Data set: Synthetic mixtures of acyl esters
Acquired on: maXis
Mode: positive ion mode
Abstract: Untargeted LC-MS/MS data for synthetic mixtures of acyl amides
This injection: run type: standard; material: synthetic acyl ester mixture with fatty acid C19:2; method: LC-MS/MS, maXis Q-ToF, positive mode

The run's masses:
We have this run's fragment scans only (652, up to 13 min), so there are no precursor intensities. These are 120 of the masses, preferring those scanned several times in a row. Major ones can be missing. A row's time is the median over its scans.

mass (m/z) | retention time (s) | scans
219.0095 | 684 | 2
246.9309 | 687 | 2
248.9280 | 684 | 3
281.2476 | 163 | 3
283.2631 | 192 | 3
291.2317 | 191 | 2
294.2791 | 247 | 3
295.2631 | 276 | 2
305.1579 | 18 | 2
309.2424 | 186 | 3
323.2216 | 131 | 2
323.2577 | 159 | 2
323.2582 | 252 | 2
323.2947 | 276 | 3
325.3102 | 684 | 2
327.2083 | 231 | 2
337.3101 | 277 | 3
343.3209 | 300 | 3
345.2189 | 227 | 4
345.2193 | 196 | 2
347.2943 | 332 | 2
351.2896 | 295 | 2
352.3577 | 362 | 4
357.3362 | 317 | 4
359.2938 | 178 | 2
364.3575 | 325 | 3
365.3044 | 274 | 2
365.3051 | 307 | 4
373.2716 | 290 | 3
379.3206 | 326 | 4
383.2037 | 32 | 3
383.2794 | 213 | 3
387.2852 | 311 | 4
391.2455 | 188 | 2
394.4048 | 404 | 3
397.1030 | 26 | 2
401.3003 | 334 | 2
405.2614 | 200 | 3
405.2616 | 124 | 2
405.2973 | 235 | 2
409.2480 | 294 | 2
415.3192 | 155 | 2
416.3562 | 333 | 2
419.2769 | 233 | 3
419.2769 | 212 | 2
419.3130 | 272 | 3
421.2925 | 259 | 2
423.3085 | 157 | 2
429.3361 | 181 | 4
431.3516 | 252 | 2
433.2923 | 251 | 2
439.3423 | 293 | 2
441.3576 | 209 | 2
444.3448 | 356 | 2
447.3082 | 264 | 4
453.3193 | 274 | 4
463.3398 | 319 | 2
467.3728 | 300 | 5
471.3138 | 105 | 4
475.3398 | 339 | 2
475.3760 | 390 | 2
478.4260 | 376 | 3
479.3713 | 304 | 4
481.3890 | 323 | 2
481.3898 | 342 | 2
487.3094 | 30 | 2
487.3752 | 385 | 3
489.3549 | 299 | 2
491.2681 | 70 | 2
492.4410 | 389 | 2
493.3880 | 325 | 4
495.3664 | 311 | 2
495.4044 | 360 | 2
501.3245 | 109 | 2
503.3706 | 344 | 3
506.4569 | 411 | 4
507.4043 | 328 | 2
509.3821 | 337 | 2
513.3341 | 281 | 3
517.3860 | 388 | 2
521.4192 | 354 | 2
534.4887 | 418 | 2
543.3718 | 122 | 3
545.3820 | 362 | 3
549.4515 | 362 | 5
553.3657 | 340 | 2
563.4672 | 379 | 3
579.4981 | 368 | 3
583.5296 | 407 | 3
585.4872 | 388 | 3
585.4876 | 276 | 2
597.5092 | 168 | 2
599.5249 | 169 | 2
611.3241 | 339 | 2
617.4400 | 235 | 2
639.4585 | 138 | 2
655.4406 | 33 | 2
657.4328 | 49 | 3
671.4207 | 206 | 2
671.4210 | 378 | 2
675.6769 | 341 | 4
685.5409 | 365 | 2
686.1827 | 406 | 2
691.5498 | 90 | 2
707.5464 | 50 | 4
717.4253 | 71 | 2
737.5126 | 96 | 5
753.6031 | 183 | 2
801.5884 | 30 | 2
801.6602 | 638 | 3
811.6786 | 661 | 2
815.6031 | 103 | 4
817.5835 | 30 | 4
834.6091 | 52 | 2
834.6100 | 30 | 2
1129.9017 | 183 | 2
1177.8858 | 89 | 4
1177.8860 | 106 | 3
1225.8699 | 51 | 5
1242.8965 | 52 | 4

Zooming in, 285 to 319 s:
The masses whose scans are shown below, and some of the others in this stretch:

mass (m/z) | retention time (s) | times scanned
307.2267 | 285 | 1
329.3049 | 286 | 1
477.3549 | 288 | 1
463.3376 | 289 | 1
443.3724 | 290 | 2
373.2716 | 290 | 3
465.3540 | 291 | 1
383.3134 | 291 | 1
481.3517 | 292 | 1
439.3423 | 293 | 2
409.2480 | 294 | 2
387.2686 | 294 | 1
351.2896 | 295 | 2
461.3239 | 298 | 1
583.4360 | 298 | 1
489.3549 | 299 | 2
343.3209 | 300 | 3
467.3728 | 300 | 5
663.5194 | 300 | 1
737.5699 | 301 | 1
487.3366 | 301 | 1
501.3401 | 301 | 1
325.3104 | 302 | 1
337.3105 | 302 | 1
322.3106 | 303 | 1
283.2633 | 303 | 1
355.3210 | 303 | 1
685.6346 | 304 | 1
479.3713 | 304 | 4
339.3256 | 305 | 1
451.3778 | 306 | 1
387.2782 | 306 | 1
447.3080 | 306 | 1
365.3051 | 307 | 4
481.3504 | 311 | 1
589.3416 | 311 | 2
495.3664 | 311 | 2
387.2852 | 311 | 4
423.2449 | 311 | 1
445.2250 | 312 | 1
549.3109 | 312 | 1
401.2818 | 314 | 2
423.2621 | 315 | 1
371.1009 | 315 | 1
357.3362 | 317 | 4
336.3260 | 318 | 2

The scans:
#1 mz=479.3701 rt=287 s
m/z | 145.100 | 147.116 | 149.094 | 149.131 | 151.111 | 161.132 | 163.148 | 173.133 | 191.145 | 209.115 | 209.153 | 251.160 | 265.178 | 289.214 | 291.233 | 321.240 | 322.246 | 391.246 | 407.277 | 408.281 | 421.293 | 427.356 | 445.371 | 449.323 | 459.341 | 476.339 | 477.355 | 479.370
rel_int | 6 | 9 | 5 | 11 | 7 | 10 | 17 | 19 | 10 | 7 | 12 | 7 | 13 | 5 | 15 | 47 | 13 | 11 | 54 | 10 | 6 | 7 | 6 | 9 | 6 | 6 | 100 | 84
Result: By mass alone: 173.133 C13H17+. No formula scored well. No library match.

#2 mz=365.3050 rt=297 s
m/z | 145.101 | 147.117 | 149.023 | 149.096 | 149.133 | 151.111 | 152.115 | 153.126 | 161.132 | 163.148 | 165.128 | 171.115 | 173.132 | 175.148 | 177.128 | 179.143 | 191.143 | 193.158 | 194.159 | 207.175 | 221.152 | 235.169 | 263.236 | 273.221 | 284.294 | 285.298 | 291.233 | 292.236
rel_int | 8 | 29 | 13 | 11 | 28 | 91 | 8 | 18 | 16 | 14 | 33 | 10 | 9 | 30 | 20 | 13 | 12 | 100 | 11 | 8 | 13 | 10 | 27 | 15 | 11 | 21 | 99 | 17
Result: Likely formula C23H40O3 ([M+H]+, ion C23H41O3+).
Peaks: 149.096: C10H13O+ | 165.128: C11H17O+ | 173.132: C13H17+ | 177.128: C12H17O+ | 179.143: C12H19O+ | 191.143: C13H19O+ | 193.158: C13H21O+ | 207.175: C14H23O+ | 235.169: C15H23O2+ | 263.236: C18H31O+

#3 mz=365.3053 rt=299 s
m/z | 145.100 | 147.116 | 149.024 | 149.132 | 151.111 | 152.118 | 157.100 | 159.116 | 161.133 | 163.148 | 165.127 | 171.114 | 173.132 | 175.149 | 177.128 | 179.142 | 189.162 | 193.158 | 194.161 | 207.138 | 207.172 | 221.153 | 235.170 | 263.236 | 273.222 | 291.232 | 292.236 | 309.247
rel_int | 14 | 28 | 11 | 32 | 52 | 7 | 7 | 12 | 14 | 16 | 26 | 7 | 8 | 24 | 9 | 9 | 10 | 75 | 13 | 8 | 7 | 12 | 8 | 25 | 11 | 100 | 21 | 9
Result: Likely formula C23H40O3 ([M+H]+, ion C23H41O3+).
Peaks: 157.100: C12H13+ | 159.116: C12H15+ | 165.127: C11H17O+ | 173.132: C13H17+ | 177.128: C12H17O+ | 179.142: C12H19O+ | 193.158: C13H21O+ | 207.138: C13H19O2+ | 221.153: C14H21O2+ | 263.236: C18H31O+

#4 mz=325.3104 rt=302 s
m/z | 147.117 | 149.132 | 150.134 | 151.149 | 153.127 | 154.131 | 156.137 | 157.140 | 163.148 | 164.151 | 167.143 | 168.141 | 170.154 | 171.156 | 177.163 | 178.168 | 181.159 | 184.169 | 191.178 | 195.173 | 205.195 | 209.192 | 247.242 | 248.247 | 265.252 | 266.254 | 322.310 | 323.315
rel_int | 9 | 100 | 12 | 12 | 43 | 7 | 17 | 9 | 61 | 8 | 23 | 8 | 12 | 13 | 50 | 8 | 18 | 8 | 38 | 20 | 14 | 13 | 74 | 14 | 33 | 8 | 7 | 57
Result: Likely formula C21H40O2 ([M+H]+, ion C21H41O2+). Class: Fatty Acyls.
Peaks: 167.143: C11H19O+ | 177.163: C13H21+ | 181.159: C12H21O+ | 195.173: C13H23O+ | 247.242: C18H31+ | 265.252: C18H33O+

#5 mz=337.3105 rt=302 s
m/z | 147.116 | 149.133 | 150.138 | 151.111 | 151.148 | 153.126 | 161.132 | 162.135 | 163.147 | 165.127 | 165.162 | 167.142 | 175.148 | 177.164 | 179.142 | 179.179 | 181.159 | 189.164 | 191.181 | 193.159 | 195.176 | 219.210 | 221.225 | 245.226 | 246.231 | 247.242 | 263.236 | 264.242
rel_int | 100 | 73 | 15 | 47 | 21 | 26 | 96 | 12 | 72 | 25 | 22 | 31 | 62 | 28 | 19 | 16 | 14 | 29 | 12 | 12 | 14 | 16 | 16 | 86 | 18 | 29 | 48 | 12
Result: Likely formula C22H40O2 ([M+H]+, ion C22H41O2+). Class: Fatty Acyls.
Peaks: 151.148: C11H19+ | 165.127: C11H17O+ | 167.142: C11H19O+ | 177.164: C13H21+ | 179.179: C13H23+ | 181.159: C12H21O+ | 219.210: C16H27+ | 221.225: C16H29+ | 247.242: C18H31+ | 263.236: C18H31O+

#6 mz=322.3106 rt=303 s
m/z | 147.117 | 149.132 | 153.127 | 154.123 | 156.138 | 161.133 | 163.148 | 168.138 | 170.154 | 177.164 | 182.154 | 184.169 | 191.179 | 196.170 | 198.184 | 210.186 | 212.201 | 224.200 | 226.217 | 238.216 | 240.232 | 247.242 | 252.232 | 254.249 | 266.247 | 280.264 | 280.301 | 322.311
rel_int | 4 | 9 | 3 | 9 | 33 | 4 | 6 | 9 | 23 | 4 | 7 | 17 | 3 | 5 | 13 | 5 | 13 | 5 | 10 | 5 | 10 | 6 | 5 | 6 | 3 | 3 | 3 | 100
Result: The ion is C21H40NO+.
Peaks: 154.123: C9H16NO+ | 156.138: C9H18NO+ | 168.138: C10H18NO+ | 170.154: C10H20NO+ | 177.164: C13H21+ | 182.154: C11H20NO+ | 184.169: C11H22NO+ | 191.179: C14H23+ | 196.170: C12H22NO+ | 198.184: C12H24NO+ | 210.186: C13H24NO+ | 212.201: C13H26NO+ | 224.200: C14H26NO+ | 226.217: C14H28NO+ | 238.216: C15H28NO+ | 240.232: C15H30NO+ | 247.242: C18H31+ | 252.232: C16H30NO+ | 254.249: C16H32NO+ | 266.247: C17H32NO+ | 280.264: C18H34NO+ | 280.301: C19H38N+ | 322.311: C21H40NO+ precursor

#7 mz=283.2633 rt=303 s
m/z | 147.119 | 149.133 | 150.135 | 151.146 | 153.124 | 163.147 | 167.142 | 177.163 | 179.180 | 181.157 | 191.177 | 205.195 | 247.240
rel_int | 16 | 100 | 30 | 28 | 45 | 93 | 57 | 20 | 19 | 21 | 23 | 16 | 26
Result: The ion is C18H35O2+. A better scan would help confirm this. Some main peaks are unassigned, so the spectrum may be mixed.

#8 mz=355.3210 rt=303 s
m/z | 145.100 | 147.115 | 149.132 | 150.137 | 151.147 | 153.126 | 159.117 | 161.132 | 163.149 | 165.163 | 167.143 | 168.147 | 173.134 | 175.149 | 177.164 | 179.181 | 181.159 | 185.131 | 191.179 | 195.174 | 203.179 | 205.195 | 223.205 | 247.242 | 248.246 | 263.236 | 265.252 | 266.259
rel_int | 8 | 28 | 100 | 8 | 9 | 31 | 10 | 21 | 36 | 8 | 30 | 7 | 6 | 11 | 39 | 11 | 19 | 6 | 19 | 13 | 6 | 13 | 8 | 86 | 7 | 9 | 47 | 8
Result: Likely formula C22H42O3 ([M+H]+, ion C22H43O3+). Class: Fatty Acyls.
Peaks: 151.147: C11H19+ | 159.117: C12H15+ | 165.163: C12H21+ | 167.143: C11H19O+ | 177.164: C13H21+ | 181.159: C12H21O+ | 191.179: C14H23+ | 195.174: C13H23O+ | 223.205: C15H27O+ | 265.252: C18H33O+

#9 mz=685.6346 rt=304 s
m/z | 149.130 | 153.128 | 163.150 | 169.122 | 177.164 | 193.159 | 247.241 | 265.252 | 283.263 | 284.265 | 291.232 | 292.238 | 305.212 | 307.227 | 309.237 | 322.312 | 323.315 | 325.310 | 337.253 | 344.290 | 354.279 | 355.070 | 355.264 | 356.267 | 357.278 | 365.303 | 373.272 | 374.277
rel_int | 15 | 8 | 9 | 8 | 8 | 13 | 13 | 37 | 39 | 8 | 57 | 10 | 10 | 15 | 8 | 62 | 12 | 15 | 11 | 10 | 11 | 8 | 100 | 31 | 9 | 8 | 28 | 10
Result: Ion formula probably C42H85O6+.

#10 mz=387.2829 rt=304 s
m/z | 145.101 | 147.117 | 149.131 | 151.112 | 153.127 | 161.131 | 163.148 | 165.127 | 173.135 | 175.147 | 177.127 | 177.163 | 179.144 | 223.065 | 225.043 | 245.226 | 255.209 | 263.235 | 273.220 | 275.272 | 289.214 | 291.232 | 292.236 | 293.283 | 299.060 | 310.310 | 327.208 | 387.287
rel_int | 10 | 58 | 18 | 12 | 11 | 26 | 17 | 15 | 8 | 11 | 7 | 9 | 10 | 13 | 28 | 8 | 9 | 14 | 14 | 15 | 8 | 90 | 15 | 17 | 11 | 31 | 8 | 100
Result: No formula scored well. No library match.

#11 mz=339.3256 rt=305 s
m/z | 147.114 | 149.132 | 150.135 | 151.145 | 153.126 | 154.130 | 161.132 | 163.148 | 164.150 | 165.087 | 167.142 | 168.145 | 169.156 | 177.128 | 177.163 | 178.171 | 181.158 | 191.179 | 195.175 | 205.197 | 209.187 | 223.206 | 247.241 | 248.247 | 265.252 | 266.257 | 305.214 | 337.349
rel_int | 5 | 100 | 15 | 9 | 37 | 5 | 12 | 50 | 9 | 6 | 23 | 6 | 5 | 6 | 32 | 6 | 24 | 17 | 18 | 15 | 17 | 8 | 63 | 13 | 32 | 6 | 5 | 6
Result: Likely formula C22H42O2 ([M+H]+, ion C22H43O2+). Class: Fatty Acyls.
Peaks: 167.142: C11H19O+ | 177.163: C13H21+ | 181.158: C12H21O+ | 195.175: C13H23O+ | 223.206: C15H27O+ | 265.252: C18H33O+

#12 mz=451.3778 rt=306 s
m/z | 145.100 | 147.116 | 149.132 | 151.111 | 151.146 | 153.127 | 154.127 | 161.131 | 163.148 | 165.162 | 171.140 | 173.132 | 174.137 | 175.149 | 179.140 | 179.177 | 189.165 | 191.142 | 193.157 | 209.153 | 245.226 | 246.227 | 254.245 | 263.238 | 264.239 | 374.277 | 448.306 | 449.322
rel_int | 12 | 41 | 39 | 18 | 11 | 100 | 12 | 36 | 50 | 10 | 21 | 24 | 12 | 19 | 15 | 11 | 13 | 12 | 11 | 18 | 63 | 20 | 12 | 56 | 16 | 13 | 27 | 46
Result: Likely the lipid FA 18:2 ester of 3-hydroxydecanoic acid (C28H50O4, [M+H]+).
Peaks: 173.132: C13H17+ | 191.142: C13H19O+ | 209.153: C13H21O2+ | 245.226: C18H29+

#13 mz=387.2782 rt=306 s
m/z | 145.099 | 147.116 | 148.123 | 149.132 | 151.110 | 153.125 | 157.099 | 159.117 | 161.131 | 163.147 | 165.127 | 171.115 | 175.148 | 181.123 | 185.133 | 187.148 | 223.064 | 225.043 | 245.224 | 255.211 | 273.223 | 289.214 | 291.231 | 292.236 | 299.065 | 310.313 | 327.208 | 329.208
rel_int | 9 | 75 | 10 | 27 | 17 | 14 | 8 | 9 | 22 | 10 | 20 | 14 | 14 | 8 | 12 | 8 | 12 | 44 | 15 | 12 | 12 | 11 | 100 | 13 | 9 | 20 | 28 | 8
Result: By mass alone: 165.127 C11H17O+. No formula scored well. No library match.

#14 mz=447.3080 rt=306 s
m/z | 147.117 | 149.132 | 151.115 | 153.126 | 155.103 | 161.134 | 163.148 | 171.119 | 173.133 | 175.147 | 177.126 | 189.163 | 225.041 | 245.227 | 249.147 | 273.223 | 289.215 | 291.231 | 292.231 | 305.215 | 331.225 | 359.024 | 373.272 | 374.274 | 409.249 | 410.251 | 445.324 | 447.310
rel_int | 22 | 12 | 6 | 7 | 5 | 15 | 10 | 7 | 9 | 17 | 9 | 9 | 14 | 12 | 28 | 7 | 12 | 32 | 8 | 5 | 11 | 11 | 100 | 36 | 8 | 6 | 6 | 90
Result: No formula scored well. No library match.

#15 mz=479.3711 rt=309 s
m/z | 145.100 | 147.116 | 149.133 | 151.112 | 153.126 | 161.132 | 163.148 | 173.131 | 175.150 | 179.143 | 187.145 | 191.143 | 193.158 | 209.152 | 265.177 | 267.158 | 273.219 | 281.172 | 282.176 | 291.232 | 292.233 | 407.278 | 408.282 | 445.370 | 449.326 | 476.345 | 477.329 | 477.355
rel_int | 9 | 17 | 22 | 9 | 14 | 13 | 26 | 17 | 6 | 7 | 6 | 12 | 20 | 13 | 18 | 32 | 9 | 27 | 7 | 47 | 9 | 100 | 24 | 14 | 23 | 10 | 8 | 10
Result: By mass alone: 173.131 C13H17+. Candidate ion formulas, none certain: C29H51O5+ 0.19. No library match.

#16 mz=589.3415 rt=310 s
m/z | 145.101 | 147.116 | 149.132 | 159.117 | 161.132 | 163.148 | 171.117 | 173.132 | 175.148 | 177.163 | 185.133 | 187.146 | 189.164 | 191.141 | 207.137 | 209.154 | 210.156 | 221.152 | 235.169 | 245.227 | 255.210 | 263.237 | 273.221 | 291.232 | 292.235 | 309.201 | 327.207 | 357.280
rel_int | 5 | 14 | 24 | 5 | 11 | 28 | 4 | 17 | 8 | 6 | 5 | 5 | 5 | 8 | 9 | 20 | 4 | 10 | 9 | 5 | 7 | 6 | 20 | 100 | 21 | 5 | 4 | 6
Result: By mass alone: 173.132 C13H17+, 159.117 C12H15+. No formula scored well. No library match.

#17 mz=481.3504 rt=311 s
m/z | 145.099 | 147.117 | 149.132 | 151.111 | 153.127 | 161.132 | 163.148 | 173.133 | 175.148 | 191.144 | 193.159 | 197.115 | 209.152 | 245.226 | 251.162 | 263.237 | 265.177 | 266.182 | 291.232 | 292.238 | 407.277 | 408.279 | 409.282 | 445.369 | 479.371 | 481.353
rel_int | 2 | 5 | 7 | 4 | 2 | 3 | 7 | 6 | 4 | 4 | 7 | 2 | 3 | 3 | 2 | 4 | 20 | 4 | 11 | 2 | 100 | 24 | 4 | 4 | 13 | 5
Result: By mass alone: 173.133 C13H17+. No formula scored well. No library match.

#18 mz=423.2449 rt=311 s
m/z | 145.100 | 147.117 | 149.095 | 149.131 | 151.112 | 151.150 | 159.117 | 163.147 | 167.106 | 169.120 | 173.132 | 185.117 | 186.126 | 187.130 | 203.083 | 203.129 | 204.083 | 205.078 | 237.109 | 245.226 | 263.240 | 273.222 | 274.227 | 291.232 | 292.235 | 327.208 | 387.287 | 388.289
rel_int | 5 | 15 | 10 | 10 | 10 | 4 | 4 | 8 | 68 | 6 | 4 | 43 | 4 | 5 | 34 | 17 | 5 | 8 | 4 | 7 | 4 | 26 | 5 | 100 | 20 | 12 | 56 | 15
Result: No formula scored well. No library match.

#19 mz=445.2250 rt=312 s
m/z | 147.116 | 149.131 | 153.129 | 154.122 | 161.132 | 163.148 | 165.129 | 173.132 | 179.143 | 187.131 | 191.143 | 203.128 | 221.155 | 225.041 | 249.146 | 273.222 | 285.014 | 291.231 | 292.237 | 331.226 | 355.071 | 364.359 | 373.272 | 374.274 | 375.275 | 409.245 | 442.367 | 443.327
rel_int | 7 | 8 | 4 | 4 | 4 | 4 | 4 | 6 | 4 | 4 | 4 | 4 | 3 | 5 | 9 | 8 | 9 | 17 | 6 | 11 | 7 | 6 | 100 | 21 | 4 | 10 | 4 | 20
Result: By mass alone: 173.132 C13H17+. No formula scored well. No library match.

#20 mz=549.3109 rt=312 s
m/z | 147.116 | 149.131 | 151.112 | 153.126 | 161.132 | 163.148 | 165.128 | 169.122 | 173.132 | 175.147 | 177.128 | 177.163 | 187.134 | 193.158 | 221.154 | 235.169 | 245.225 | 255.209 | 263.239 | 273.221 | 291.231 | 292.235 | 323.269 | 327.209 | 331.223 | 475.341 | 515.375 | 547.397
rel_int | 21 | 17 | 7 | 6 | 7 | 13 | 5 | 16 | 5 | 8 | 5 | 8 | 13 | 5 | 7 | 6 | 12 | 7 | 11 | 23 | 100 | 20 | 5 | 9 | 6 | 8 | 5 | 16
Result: By mass alone: 173.132 C13H17+. No formula scored well. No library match.

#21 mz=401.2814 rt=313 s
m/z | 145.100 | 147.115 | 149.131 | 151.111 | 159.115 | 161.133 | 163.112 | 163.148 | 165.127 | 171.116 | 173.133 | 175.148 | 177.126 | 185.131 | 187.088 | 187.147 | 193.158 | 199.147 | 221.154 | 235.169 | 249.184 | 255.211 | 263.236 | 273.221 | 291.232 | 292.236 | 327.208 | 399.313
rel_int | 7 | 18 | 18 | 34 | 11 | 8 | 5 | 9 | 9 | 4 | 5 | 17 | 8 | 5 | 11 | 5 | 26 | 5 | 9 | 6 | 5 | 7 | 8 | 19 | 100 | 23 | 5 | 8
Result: Candidate ion formulas, none certain: C22H42O4P+ 0.22. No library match.

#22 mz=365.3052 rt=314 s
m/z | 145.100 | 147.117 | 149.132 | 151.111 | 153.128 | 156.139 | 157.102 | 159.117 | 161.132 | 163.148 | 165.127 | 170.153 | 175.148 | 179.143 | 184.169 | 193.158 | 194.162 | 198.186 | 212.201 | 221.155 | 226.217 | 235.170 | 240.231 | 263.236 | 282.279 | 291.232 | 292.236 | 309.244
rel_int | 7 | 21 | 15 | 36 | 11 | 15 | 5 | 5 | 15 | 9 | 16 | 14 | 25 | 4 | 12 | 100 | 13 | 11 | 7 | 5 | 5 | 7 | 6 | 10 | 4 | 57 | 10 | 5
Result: Likely formula C23H40O3 ([M+H]+, ion C23H41O3+).
Peaks: 157.102: C12H13+ | 159.117: C12H15+ | 165.127: C11H17O+ | 179.143: C12H19O+ | 193.158: C13H21O+ | 235.170: C15H23O2+ | 263.236: C18H31O+

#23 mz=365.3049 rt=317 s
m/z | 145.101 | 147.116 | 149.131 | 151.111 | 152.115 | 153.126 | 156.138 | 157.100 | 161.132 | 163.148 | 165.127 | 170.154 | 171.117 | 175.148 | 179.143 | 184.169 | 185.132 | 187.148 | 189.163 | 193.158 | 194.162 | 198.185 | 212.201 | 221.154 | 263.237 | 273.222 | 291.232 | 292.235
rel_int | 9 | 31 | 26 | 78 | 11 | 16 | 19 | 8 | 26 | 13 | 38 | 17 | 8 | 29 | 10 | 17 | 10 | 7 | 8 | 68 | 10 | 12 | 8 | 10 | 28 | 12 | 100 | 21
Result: Likely formula C23H40O3 ([M+H]+, ion C23H41O3+).
Peaks: 165.127: C11H17O+ | 171.117: C13H15+ | 179.143: C12H19O+ | 185.132: C14H17+ | 187.148: C14H19+ | 189.163: C14H21+ | 193.158: C13H21O+ | 221.154: C14H21O2+ | 263.237: C18H31O+

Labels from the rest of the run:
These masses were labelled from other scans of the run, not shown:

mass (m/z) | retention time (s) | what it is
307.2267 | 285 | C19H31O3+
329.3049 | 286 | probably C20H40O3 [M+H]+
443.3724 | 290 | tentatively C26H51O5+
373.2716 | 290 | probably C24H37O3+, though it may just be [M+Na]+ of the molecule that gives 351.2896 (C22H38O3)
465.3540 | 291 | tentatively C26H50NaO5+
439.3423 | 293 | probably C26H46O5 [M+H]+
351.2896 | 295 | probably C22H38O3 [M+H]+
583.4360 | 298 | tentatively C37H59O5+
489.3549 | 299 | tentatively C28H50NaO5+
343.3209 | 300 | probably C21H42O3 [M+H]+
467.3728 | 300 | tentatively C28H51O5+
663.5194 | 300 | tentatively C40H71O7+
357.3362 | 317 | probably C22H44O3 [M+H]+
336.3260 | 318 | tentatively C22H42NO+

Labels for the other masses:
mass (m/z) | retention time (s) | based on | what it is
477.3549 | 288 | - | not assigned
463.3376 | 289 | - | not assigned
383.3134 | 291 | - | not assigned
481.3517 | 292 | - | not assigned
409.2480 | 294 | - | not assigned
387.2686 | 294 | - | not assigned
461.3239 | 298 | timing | probably [M+Na]+ of the molecule that gives 439.3423 (C26H46O5)
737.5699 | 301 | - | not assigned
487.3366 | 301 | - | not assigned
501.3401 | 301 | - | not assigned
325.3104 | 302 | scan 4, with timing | probably [M+H-H2O]+ of the molecule that gives 343.3209 (C21H42O3)
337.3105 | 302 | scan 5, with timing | probably [M+H-H2O]+ of the molecule that gives 355.3210 (C22H42O3)
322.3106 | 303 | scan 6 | C21H40NO+
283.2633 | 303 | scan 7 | probably C18H35O2+ (the spectrum may be mixed)
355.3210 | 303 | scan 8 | probably C22H42O3 [M+H]+
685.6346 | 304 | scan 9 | tentatively C42H85O6+
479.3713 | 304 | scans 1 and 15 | not assigned
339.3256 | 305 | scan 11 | probably C22H42O2 [M+H]+
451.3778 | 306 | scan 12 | likely FA 18:2 ester of 3-hydroxydecanoic acid, C28H50O4 [M+H]+
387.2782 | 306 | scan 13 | not assigned
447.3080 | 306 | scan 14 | not assigned
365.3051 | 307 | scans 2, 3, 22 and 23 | probably C23H40O3 [M+H]+
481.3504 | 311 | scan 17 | not assigned
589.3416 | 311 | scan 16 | not assigned
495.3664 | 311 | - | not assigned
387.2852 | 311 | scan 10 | not assigned
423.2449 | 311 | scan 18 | not assigned
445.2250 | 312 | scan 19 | not assigned
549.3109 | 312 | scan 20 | not assigned
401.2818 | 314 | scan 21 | not assigned
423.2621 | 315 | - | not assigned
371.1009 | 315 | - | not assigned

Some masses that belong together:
- At 293 s, 2 masses probably come from one molecule, C26H46O5: 439.3423 [M+H]+ and 461.3239 [M+Na]+.
- At 300 s, 2 masses probably come from one molecule, C21H42O3: 343.3209 [M+H]+ and 325.3104 [M+H-H2O]+.
- At 303 s, 2 masses probably come from one molecule, C22H42O3: 355.3210 [M+H]+ and 337.3105 [M+H-H2O]+.